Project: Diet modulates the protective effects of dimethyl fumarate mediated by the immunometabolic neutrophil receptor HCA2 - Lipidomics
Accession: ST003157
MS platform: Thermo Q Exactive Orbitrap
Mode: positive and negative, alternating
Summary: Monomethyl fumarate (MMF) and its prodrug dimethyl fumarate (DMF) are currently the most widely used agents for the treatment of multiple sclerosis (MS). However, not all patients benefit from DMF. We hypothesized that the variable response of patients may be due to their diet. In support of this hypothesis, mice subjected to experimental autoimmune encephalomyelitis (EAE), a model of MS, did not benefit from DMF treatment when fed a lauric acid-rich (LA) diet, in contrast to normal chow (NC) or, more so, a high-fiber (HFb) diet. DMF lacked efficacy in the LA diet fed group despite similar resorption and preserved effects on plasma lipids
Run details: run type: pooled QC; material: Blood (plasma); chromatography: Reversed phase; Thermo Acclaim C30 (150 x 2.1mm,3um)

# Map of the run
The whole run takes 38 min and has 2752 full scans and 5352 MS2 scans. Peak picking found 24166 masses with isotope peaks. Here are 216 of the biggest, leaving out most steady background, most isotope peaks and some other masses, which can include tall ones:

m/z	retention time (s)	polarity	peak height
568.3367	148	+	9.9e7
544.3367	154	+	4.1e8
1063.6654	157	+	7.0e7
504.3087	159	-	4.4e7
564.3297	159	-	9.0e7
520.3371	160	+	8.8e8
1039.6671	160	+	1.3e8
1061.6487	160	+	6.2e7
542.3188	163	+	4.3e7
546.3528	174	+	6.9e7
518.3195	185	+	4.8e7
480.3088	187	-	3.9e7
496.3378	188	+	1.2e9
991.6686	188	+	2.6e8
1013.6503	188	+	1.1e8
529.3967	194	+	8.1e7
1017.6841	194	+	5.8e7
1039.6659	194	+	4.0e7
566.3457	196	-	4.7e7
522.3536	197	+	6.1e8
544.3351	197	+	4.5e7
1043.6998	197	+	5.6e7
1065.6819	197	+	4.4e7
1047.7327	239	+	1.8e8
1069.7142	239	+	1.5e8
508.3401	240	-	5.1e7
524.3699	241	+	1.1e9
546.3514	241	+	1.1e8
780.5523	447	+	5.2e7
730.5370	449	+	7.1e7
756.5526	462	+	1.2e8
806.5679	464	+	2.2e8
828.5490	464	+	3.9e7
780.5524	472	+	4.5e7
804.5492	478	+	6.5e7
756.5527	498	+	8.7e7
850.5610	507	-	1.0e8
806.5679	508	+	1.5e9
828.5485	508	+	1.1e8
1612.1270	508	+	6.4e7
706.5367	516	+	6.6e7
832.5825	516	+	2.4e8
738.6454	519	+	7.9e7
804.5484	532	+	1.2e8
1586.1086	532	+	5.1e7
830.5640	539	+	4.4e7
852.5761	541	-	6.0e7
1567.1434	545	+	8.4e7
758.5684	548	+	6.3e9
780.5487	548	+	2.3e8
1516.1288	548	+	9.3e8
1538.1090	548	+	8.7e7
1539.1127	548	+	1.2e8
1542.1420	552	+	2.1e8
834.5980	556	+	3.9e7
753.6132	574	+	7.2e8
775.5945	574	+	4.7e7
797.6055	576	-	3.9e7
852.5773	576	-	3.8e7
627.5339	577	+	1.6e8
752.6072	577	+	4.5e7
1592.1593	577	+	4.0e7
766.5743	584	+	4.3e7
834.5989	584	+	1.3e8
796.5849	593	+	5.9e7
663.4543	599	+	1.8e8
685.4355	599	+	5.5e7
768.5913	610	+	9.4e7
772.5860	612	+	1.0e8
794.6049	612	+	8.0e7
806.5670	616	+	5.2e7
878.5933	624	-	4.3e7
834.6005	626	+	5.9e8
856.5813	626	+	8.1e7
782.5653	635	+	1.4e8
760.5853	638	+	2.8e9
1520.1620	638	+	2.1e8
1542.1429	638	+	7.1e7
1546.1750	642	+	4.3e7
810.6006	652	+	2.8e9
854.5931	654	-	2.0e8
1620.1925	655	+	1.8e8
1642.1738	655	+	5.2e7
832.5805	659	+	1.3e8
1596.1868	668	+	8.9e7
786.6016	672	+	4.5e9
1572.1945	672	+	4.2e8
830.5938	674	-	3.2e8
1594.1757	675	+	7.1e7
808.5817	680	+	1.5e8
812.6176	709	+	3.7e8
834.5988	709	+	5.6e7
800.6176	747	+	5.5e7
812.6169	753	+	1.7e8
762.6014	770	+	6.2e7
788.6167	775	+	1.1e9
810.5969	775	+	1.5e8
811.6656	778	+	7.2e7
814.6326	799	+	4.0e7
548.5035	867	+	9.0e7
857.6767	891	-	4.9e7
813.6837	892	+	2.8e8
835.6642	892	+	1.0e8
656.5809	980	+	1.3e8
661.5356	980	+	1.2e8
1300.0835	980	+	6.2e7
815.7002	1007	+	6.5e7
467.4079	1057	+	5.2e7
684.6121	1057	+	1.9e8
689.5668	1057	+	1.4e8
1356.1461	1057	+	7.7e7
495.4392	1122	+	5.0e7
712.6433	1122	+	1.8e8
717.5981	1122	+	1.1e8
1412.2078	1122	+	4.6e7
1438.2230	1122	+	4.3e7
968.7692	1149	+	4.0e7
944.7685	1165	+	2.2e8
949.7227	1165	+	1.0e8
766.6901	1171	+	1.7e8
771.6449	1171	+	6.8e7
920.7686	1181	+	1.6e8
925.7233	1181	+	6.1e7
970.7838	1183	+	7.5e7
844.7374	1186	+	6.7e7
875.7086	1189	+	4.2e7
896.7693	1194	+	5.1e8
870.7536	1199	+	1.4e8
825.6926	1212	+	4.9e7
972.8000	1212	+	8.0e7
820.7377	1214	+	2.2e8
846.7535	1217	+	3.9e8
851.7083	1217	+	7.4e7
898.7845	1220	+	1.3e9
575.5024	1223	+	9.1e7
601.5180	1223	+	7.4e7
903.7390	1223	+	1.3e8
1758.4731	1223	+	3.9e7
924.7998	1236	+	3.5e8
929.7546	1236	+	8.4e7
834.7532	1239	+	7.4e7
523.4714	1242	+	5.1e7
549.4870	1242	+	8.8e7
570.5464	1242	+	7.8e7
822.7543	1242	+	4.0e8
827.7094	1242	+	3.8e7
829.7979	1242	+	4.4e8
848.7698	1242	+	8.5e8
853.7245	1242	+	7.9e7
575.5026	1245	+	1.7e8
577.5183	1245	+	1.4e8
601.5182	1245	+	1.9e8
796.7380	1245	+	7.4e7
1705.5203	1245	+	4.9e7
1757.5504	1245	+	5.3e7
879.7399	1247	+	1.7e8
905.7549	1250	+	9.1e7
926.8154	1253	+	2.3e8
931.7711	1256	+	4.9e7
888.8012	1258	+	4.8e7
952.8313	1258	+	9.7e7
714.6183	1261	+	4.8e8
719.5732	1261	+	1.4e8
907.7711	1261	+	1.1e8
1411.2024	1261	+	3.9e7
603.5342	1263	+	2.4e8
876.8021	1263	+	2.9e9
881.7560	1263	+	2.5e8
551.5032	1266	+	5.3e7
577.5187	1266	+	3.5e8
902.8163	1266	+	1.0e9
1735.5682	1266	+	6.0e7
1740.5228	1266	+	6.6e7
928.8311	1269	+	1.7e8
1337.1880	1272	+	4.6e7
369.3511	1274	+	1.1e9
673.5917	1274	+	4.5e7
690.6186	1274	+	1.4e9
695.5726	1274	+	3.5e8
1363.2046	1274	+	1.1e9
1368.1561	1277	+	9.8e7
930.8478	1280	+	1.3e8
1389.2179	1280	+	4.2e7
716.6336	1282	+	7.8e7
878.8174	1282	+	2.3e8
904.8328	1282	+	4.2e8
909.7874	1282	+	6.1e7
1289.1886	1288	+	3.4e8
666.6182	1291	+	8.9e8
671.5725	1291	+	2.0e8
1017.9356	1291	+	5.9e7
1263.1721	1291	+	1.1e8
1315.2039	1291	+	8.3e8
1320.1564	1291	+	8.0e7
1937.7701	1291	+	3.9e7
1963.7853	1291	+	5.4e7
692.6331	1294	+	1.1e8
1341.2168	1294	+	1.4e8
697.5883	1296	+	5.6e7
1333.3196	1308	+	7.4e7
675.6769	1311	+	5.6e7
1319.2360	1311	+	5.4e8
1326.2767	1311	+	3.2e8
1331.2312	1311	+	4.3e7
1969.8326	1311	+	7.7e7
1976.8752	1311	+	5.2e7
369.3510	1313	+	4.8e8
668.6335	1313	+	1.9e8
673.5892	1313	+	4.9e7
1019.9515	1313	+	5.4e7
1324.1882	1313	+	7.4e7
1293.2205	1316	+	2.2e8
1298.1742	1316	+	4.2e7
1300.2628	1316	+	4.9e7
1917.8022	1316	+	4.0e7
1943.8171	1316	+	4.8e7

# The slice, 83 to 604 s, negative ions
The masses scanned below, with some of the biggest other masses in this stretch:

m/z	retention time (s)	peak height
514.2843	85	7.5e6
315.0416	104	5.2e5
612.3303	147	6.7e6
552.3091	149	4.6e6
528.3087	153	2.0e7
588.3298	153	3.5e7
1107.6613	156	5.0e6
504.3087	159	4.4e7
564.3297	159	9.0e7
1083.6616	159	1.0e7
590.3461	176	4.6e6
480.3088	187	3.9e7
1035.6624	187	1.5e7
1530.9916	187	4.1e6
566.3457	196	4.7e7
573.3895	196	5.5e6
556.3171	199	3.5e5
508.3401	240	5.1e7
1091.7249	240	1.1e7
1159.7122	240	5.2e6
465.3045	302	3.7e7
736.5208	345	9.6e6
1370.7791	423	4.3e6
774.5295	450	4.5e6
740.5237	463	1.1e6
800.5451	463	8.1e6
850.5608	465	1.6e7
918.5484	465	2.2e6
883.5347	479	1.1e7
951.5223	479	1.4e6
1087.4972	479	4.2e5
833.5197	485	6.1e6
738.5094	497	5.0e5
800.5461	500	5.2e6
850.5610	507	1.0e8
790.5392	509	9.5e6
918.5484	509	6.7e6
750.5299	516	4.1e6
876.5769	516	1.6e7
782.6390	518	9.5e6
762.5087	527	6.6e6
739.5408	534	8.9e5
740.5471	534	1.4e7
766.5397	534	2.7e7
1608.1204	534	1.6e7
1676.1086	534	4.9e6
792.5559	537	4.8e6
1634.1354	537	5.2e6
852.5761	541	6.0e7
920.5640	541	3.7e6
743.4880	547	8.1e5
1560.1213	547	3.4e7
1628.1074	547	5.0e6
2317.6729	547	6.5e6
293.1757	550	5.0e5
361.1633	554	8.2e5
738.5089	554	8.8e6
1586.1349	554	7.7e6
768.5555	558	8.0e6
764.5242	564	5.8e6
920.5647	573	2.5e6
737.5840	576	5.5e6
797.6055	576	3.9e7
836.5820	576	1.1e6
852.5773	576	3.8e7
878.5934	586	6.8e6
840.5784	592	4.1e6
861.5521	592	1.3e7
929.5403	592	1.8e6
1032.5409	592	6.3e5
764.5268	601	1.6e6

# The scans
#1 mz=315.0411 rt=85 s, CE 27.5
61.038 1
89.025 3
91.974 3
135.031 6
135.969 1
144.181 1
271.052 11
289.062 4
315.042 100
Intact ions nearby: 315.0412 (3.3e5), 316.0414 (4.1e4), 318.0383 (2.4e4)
Mass differences fit CO2 to 271.052. Fragments with one fitting formula: 89.025 C3H5O3-.

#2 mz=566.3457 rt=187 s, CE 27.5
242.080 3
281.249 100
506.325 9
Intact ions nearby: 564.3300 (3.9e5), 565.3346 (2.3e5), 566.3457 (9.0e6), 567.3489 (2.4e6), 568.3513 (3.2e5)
lysophosphatidylcholine; LPC 18:1; C26H52NO7P; [M+HCOO]-.
Peak formulas, by exact mass: m/z 506.325 C25H49NO7P- (loss of C2H4O2); m/z 281.249 C18H33O2-

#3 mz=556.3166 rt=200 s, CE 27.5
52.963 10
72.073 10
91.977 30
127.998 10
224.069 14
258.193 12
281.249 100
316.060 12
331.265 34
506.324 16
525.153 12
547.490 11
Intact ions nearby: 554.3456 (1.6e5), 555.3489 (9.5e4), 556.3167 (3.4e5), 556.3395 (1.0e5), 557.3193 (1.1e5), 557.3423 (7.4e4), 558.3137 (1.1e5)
This mass peaks at the same time as that of scan 2, and the two masses fit one molecule, C26H52NO7P, as [M+HCOO]- there and [M+Cl]- here. A weak lead: LPC 18:1, C26H52NO7P, [M+Cl]-. (p = 0.55).
Peak formulas, by exact mass: m/z 281.249 C18H33O2-; m/z 127.998 C4H2NO4-

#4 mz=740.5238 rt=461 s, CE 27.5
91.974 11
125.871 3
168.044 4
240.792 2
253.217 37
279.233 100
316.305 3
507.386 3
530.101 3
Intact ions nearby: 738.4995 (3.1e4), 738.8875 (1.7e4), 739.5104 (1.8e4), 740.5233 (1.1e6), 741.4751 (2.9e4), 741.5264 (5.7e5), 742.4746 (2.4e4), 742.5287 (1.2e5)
Likely formula C41H76NO8P ([M-H]-, ion C41H75NO8P-). (p = 0.99). Likely class: Glycerophospholipids.
Peak formulas, by exact mass: m/z 279.233 C18H31O2-; m/z 253.217 C16H29O2-; m/z 168.044 C4H11NO4P-

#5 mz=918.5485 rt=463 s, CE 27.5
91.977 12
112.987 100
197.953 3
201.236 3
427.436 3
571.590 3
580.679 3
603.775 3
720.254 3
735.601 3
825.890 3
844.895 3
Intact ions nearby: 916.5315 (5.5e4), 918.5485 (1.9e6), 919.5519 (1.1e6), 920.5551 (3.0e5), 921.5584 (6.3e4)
Ion formula C48H82NNaO12P-; adduct and structure open. This ion alone may not settle the call. (p = 0.98)

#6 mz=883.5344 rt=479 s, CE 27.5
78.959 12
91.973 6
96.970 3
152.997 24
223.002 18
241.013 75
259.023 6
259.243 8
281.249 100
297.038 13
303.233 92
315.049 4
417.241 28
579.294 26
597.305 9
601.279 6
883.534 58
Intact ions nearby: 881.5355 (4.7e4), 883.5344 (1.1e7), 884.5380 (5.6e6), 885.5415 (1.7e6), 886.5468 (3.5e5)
Level 3: PI 18:1_20:4 | C47H81O13P | [M-H]-.
Peak formulas, by exact mass: m/z 883.534 precursor; m/z 601.279 C29H46O11P-; m/z 597.305 C27H50O12P-; m/z 579.294 C27H48O11P-; m/z 417.241 C21H38O6P-; m/z 315.049 C9H16O10P-; m/z 303.233 C20H31O2-; m/z 297.038 C9H14O9P-; m/z 281.249 C18H33O2-; m/z 259.243 C19H31-; m/z 259.023 C6H12O9P-; m/z 241.013 C6H10O8P-; m/z 223.002 C6H8O7P-; m/z 152.997 C3H6O5P-; m/z 78.959 O3P-

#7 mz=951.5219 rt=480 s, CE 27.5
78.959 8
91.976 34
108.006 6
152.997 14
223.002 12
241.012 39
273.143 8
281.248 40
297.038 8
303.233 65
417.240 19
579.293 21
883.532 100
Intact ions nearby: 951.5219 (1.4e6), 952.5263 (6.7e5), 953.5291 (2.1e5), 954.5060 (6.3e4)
Elutes with scan 6, and together they fit one molecule, C47H81O13P, as [M-H]- there and [M-H+HCOONa]- here. Probably PI 38:5, C47H81O13P, as [M-H+HCOONa]-. This ion alone may not settle the call. (p = 0.89).
Peak formulas, by exact mass: m/z 78.959 O3P-

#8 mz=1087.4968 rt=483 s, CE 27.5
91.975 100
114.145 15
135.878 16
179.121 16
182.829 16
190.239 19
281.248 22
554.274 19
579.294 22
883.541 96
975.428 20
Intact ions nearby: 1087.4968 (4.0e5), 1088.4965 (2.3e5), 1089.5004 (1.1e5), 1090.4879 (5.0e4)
Best ion formula, uncertain: C52H79O24-.

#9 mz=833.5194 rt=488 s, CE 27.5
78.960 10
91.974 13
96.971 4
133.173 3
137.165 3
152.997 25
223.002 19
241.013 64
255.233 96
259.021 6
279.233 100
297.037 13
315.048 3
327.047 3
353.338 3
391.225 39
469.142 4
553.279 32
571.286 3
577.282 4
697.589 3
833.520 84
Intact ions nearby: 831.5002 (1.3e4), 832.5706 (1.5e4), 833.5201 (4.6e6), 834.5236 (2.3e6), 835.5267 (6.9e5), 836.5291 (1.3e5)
The fragments point to phosphatidylinositol: PI 16:0_18:2, C43H79O13P, [M-H]-.
Peak formulas, by exact mass: m/z 833.520 precursor; m/z 553.279 C25H46O11P-; m/z 391.225 C19H36O6P-; m/z 279.233 C18H31O2-; m/z 255.233 C16H31O2-; m/z 241.013 C6H10O8P-; m/z 223.002 C6H8O7P-; m/z 152.997 C3H6O5P-; m/z 78.960 O3P-

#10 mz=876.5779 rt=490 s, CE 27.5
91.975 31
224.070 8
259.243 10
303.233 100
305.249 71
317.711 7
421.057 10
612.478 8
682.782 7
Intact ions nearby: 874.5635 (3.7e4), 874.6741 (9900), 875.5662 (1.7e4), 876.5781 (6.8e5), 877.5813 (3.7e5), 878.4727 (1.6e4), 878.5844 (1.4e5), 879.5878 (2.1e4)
Likely formula C48H82NO8P ([M+HCOO]-, ion C49H83NO10P-). (p = 0.95). Likely class: Glycerophospholipids.
Peak formulas, by exact mass: m/z 612.478 C35H67NO5P-; m/z 305.249 C20H33O2-; m/z 303.233 C20H31O2-; m/z 259.243 C19H31-; m/z 224.070 C7H15NO5P-

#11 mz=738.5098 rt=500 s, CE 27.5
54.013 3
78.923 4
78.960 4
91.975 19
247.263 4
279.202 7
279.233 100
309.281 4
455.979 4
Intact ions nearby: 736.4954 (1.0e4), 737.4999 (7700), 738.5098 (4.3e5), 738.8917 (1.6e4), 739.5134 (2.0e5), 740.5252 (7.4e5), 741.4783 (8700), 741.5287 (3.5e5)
Likely formula C41H74NO8P ([M-H]-, ion C41H73NO8P-). (p = 0.95). Likely class: Glycerophospholipids.
Peak formulas, by exact mass: m/z 309.281 C20H37O2-; m/z 279.233 C18H31O2-; m/z 78.960 O3P-

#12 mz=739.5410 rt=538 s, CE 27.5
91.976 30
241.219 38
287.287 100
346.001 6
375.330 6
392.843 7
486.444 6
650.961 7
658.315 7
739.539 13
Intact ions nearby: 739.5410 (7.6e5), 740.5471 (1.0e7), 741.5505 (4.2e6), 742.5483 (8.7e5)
No annotation.

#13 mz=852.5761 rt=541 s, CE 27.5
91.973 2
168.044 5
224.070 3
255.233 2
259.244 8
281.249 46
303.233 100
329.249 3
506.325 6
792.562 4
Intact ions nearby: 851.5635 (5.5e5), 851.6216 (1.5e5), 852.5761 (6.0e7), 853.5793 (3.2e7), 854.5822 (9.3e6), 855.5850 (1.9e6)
Level 3: PC 18:1_20:4 | C46H82NO8P | [M+HCOO]-.
Peak formulas, by exact mass: m/z 506.325 C25H49NO7P-; m/z 303.233 C20H31O2-; m/z 281.249 C18H33O2-; m/z 259.244 C19H31-; m/z 168.044 C4H11NO4P-

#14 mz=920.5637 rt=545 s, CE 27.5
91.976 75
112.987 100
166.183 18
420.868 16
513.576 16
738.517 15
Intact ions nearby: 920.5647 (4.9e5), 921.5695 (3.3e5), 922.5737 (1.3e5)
Comes out with scan 13, and the two masses fit one molecule, C46H82NO8P, as [M+HCOO]- there and [M+HCOO+HCOONa]- here. So this ion is probably C48H84NNaO12P-.

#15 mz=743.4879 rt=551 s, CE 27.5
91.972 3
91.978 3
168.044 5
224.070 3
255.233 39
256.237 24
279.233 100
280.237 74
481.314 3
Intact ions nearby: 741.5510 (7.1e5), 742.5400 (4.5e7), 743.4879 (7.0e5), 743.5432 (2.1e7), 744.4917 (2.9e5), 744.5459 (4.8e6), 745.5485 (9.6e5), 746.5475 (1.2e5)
Likely formula C40H73O10P ([M-H]-, ion C40H72O10P-). (p = 0.97). Likely class: Glycerophospholipids.
Peak formulas, by exact mass: m/z 279.233 C18H31O2-; m/z 255.233 C16H31O2-

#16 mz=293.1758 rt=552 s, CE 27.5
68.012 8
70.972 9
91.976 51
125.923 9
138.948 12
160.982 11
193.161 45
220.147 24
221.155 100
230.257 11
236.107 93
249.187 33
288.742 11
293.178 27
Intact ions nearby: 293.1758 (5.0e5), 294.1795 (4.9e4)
Likely formula C17H26O4 ([M-H]-, ion C17H25O4-). (p = 0.90).
Peak formulas, by exact mass: m/z 293.178 precursor; m/z 249.187 C16H25O2- (loss of CO2); m/z 221.155 C14H21O2- (loss of C3H4O2); m/z 193.161 C13H21O-

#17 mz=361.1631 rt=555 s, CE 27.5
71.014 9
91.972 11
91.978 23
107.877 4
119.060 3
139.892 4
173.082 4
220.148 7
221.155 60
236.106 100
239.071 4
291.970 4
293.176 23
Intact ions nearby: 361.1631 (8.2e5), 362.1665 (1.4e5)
Ion formula C18H26NaO6-; adduct and structure open. This ion alone may not settle the call. (p = 0.95).
Peak formulas, by exact mass: m/z 221.155 C14H21O2-; m/z 71.014 C3H3O2-

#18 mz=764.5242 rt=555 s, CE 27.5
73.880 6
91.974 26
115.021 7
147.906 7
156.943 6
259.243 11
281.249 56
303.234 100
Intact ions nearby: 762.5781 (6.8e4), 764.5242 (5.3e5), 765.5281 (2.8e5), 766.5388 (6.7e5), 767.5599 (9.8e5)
Likely formula C43H76NO8P ([M-H]-, ion C43H75NO8P-). (p = 0.96). Likely class: Glycerophospholipids.
Peak formulas, by exact mass: m/z 303.234 C20H31O2-; m/z 281.249 C18H33O2-; m/z 259.243 C19H31-

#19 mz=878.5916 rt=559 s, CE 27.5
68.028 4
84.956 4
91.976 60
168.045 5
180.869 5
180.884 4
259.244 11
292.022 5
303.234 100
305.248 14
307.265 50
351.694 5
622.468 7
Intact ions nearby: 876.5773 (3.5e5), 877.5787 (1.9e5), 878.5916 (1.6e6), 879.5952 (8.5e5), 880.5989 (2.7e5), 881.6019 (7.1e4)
Ion formula C49H85NO10P-; adduct and structure open. (p = 0.99). Likely class: Glycerophospholipids.
Peak formulas, by exact mass: m/z 307.265 C20H35O2-; m/z 305.248 C20H33O2-; m/z 303.234 C20H31O2-; m/z 292.022 C9H11NO8P-; m/z 259.244 C19H31-; m/z 168.045 C11H6NO-

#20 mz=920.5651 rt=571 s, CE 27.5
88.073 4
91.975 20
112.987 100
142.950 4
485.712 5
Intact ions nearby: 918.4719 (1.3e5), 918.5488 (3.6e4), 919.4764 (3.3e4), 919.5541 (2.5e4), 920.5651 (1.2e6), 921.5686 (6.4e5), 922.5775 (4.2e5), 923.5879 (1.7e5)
Ion formula C48H84NNaO12P-; adduct and structure open. This ion alone may not settle the call. (p = 0.97).
Peak formulas, by exact mass: m/z 112.987 C2H2NaO4-

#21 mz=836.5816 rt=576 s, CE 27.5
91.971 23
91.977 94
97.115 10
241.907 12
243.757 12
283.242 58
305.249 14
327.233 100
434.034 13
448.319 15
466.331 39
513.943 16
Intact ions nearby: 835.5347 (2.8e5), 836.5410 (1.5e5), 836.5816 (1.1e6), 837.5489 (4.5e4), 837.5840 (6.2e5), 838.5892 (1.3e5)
[M+HCOO]- of PC O-38:6, C46H82NO7P. (p = 0.90).
Peak formulas, by exact mass: m/z 448.319 C23H47NO5P-; m/z 305.249 C20H33O2-; m/z 283.242 C21H31-

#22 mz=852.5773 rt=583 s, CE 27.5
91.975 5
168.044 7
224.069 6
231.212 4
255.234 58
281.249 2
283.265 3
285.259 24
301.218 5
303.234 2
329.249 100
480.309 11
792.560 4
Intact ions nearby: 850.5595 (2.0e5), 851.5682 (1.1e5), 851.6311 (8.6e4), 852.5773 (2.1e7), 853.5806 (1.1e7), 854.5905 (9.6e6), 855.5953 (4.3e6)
Lipid: PC 16:0_22:5 (C46H82NO8P, [M+HCOO]-).
Peak formulas, by exact mass: m/z 792.560 C45H79NO8P- (loss of C2H4O2); m/z 480.309 C23H47NO7P-; m/z 329.249 C22H33O2-; m/z 301.218 C20H29O2-; m/z 285.259 C21H33-; m/z 255.234 C16H31O2-; m/z 231.212 C17H27-; m/z 224.069 C7H15NO5P-; m/z 168.044 C4H11NO4P-

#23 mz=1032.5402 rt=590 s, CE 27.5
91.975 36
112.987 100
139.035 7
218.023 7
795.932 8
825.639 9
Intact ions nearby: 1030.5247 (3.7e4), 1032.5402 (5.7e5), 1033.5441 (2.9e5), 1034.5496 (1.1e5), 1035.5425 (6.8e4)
Best ion formula, uncertain: C50H82NO21-.

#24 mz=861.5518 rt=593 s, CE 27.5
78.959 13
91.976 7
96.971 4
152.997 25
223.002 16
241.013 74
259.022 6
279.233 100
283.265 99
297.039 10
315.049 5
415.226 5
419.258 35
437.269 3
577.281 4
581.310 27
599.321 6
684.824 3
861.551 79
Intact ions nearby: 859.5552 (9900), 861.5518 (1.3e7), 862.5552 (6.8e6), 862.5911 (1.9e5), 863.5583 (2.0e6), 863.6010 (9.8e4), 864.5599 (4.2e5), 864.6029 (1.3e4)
Lipid: PI 18:0_18:2 (C45H83O13P, [M-H]-).
Peak formulas, by exact mass: m/z 861.551 precursor; m/z 599.321 C27H52O12P-; m/z 581.310 C27H50O11P-; m/z 415.226 C21H36O6P-; m/z 315.049 C9H16O10P-; m/z 297.039 C9H14O9P-; m/z 283.265 C18H35O2-; m/z 279.233 C18H31O2-; m/z 259.022 C6H12O9P-; m/z 241.013 C6H10O8P-; m/z 223.002 C6H8O7P-; m/z 152.997 C3H6O5P-; m/z 78.959 O3P-

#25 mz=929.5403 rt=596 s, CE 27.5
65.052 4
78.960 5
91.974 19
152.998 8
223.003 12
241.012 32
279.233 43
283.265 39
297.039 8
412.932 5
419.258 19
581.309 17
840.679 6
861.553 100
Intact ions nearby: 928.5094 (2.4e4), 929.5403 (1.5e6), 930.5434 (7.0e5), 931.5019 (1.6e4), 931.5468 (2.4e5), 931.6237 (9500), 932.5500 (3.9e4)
Elutes with scan 24, and together they fit one molecule, C45H83O13P, as [M-H]- there and [M-H+HCOONa]- here. [M-H+HCOONa]- of PI 36:2, C45H83O13P. This ion alone may not settle the call. (p = 0.92).
Peak formulas, by exact mass: m/z 283.265 C18H35O2-; m/z 78.960 O3P-

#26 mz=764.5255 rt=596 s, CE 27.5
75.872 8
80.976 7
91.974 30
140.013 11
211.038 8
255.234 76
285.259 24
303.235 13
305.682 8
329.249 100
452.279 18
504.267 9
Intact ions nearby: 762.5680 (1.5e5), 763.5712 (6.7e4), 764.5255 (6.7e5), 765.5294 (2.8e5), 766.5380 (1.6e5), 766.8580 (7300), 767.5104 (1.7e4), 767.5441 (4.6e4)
PE 16:0_22:5, C43H76NO8P, [M-H]-; phosphatidylethanolamine by its class-specific fragments.
Peak formulas, by exact mass: m/z 452.279 C21H43NO7P-; m/z 329.249 C22H33O2-; m/z 303.235 C20H31O2-; m/z 285.259 C21H33-; m/z 255.234 C16H31O2-; m/z 211.038 C6H12O6P-

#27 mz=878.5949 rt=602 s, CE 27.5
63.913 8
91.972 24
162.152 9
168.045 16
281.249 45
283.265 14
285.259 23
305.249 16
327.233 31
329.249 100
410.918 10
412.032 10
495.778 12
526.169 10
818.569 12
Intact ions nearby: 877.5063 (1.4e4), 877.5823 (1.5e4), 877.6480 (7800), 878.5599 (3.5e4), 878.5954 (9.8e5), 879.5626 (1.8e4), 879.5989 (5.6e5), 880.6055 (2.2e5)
phosphatidylcholine; PC 40:6; C48H84NO8P; [M+HCOO]-.
Peak formulas, by exact mass: m/z 818.569 C47H81NO8P- (loss of C2H4O2); m/z 329.249 C22H33O2-; m/z 305.249 C20H33O2-; m/z 285.259 C21H33-; m/z 283.265 C18H35O2-; m/z 281.249 C18H33O2-; m/z 168.045 C4H11NO4P-

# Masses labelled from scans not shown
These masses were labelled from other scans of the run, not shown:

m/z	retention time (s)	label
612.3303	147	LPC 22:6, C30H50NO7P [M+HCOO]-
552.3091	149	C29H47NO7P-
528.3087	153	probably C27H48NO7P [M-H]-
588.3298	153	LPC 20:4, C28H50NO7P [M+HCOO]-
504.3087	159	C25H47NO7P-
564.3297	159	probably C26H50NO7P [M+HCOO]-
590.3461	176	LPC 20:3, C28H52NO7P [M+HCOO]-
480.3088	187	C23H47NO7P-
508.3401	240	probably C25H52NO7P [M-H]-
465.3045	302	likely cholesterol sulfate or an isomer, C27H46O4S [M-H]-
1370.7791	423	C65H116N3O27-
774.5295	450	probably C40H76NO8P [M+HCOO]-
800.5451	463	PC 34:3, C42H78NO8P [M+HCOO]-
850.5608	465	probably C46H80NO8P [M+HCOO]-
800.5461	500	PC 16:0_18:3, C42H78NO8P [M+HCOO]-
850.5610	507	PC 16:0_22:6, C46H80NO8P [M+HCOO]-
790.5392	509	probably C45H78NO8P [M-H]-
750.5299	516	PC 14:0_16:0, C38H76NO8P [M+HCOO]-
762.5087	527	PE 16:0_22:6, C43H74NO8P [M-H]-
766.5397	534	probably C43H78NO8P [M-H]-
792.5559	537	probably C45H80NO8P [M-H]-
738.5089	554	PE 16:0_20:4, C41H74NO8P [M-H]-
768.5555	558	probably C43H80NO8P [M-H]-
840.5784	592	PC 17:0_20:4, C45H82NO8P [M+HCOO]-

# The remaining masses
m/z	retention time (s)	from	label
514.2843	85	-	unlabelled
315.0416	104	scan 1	unlabelled
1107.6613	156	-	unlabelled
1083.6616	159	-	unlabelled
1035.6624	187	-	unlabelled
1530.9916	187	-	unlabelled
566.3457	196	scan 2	LPC 18:1, C26H52NO7P [M+HCOO]-
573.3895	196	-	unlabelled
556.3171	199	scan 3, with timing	probably [M+Cl]- of the molecule that gives 566.3457 (LPC 18:1)
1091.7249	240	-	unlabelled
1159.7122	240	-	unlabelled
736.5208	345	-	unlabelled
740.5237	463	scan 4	probably C41H76NO8P [M-H]-
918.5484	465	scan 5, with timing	probably [M+HCOO+HCOONa]- of the molecule that gives 850.5608 (C46H80NO8P)
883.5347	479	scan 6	PI 18:1_20:4, C47H81O13P [M-H]-
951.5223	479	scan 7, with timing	probably [M-H+HCOONa]- of the molecule that gives 883.5347 (PI 18:1_20:4)
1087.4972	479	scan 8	tentatively C52H79O24-
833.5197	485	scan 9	PI 16:0_18:2, C43H79O13P [M-H]-
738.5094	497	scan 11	probably C41H74NO8P [M-H]-
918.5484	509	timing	probably [M+HCOO+HCOONa]- of the molecule that gives 850.5610 (PC 16:0_22:6)
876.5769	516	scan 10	probably C48H82NO8P [M+HCOO]-
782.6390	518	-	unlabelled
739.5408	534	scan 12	unlabelled
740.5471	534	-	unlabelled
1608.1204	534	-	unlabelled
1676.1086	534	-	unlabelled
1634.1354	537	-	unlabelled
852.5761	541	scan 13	PC 18:1_20:4, C46H82NO8P [M+HCOO]-
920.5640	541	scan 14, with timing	probably [M+HCOO+HCOONa]- of the molecule that gives 852.5761 (PC 18:1_20:4)
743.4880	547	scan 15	probably C40H73O10P [M-H]-
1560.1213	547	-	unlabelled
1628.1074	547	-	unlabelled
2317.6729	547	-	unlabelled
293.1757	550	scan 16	probably C17H26O4 [M-H]-
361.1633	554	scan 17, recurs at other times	probably C18H26NaO6- (perhaps background, or a peak's tail)
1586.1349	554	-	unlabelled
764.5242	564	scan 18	probably C43H76NO8P [M-H]-
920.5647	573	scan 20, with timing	probably [M+HCOO+HCOONa]- of the molecule that gives 852.5773 (PC 16:0_22:5)
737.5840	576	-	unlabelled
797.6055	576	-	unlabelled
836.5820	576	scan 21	PC O-38:6, C46H82NO7P [M+HCOO]-
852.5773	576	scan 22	PC 16:0_22:5, C46H82NO8P [M+HCOO]-
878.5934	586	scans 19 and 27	PC 40:6, C48H84NO8P [M+HCOO]-
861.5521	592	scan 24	PI 18:0_18:2, C45H83O13P [M-H]-
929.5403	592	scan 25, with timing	probably [M-H+HCOONa]- of the molecule that gives 861.5521 (PI 18:0_18:2)
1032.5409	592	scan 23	tentatively C50H82NO21-
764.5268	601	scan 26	PE 16:0_22:5, C43H76NO8P [M-H]-

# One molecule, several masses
- At 196 s, 2 masses probably come from one molecule, LPC 18:1 (C26H52NO7P): 566.3457 [M+HCOO]- and 556.3171 [M+Cl]-.
- At 465 s, 2 masses probably come from one molecule, C46H80NO8P: 850.5608 [M+HCOO]- and 918.5484 [M+HCOO+HCOONa]-.
- At 479 s, 2 masses probably come from one molecule, PI 18:1_20:4 (C47H81O13P): 883.5347 [M-H]- and 951.5223 [M-H+HCOONa]-.
- At 507 s, 2 masses probably come from one molecule, PC 16:0_22:6 (C46H80NO8P): 850.5610 [M+HCOO]- and 918.5484 [M+HCOO+HCOONa]-.
- At 541 s, 2 masses probably come from one molecule, PC 18:1_20:4 (C46H82NO8P): 852.5761 [M+HCOO]- and 920.5640 [M+HCOO+HCOONa]-.
- At 576 s, 2 masses probably come from one molecule, PC 16:0_22:5 (C46H82NO8P): 852.5773 [M+HCOO]- and 920.5647 [M+HCOO+HCOONa]-.
- At 592 s, 2 masses probably come from one molecule, PI 18:0_18:2 (C45H83O13P): 861.5521 [M-H]- and 929.5403 [M-H+HCOONa]-.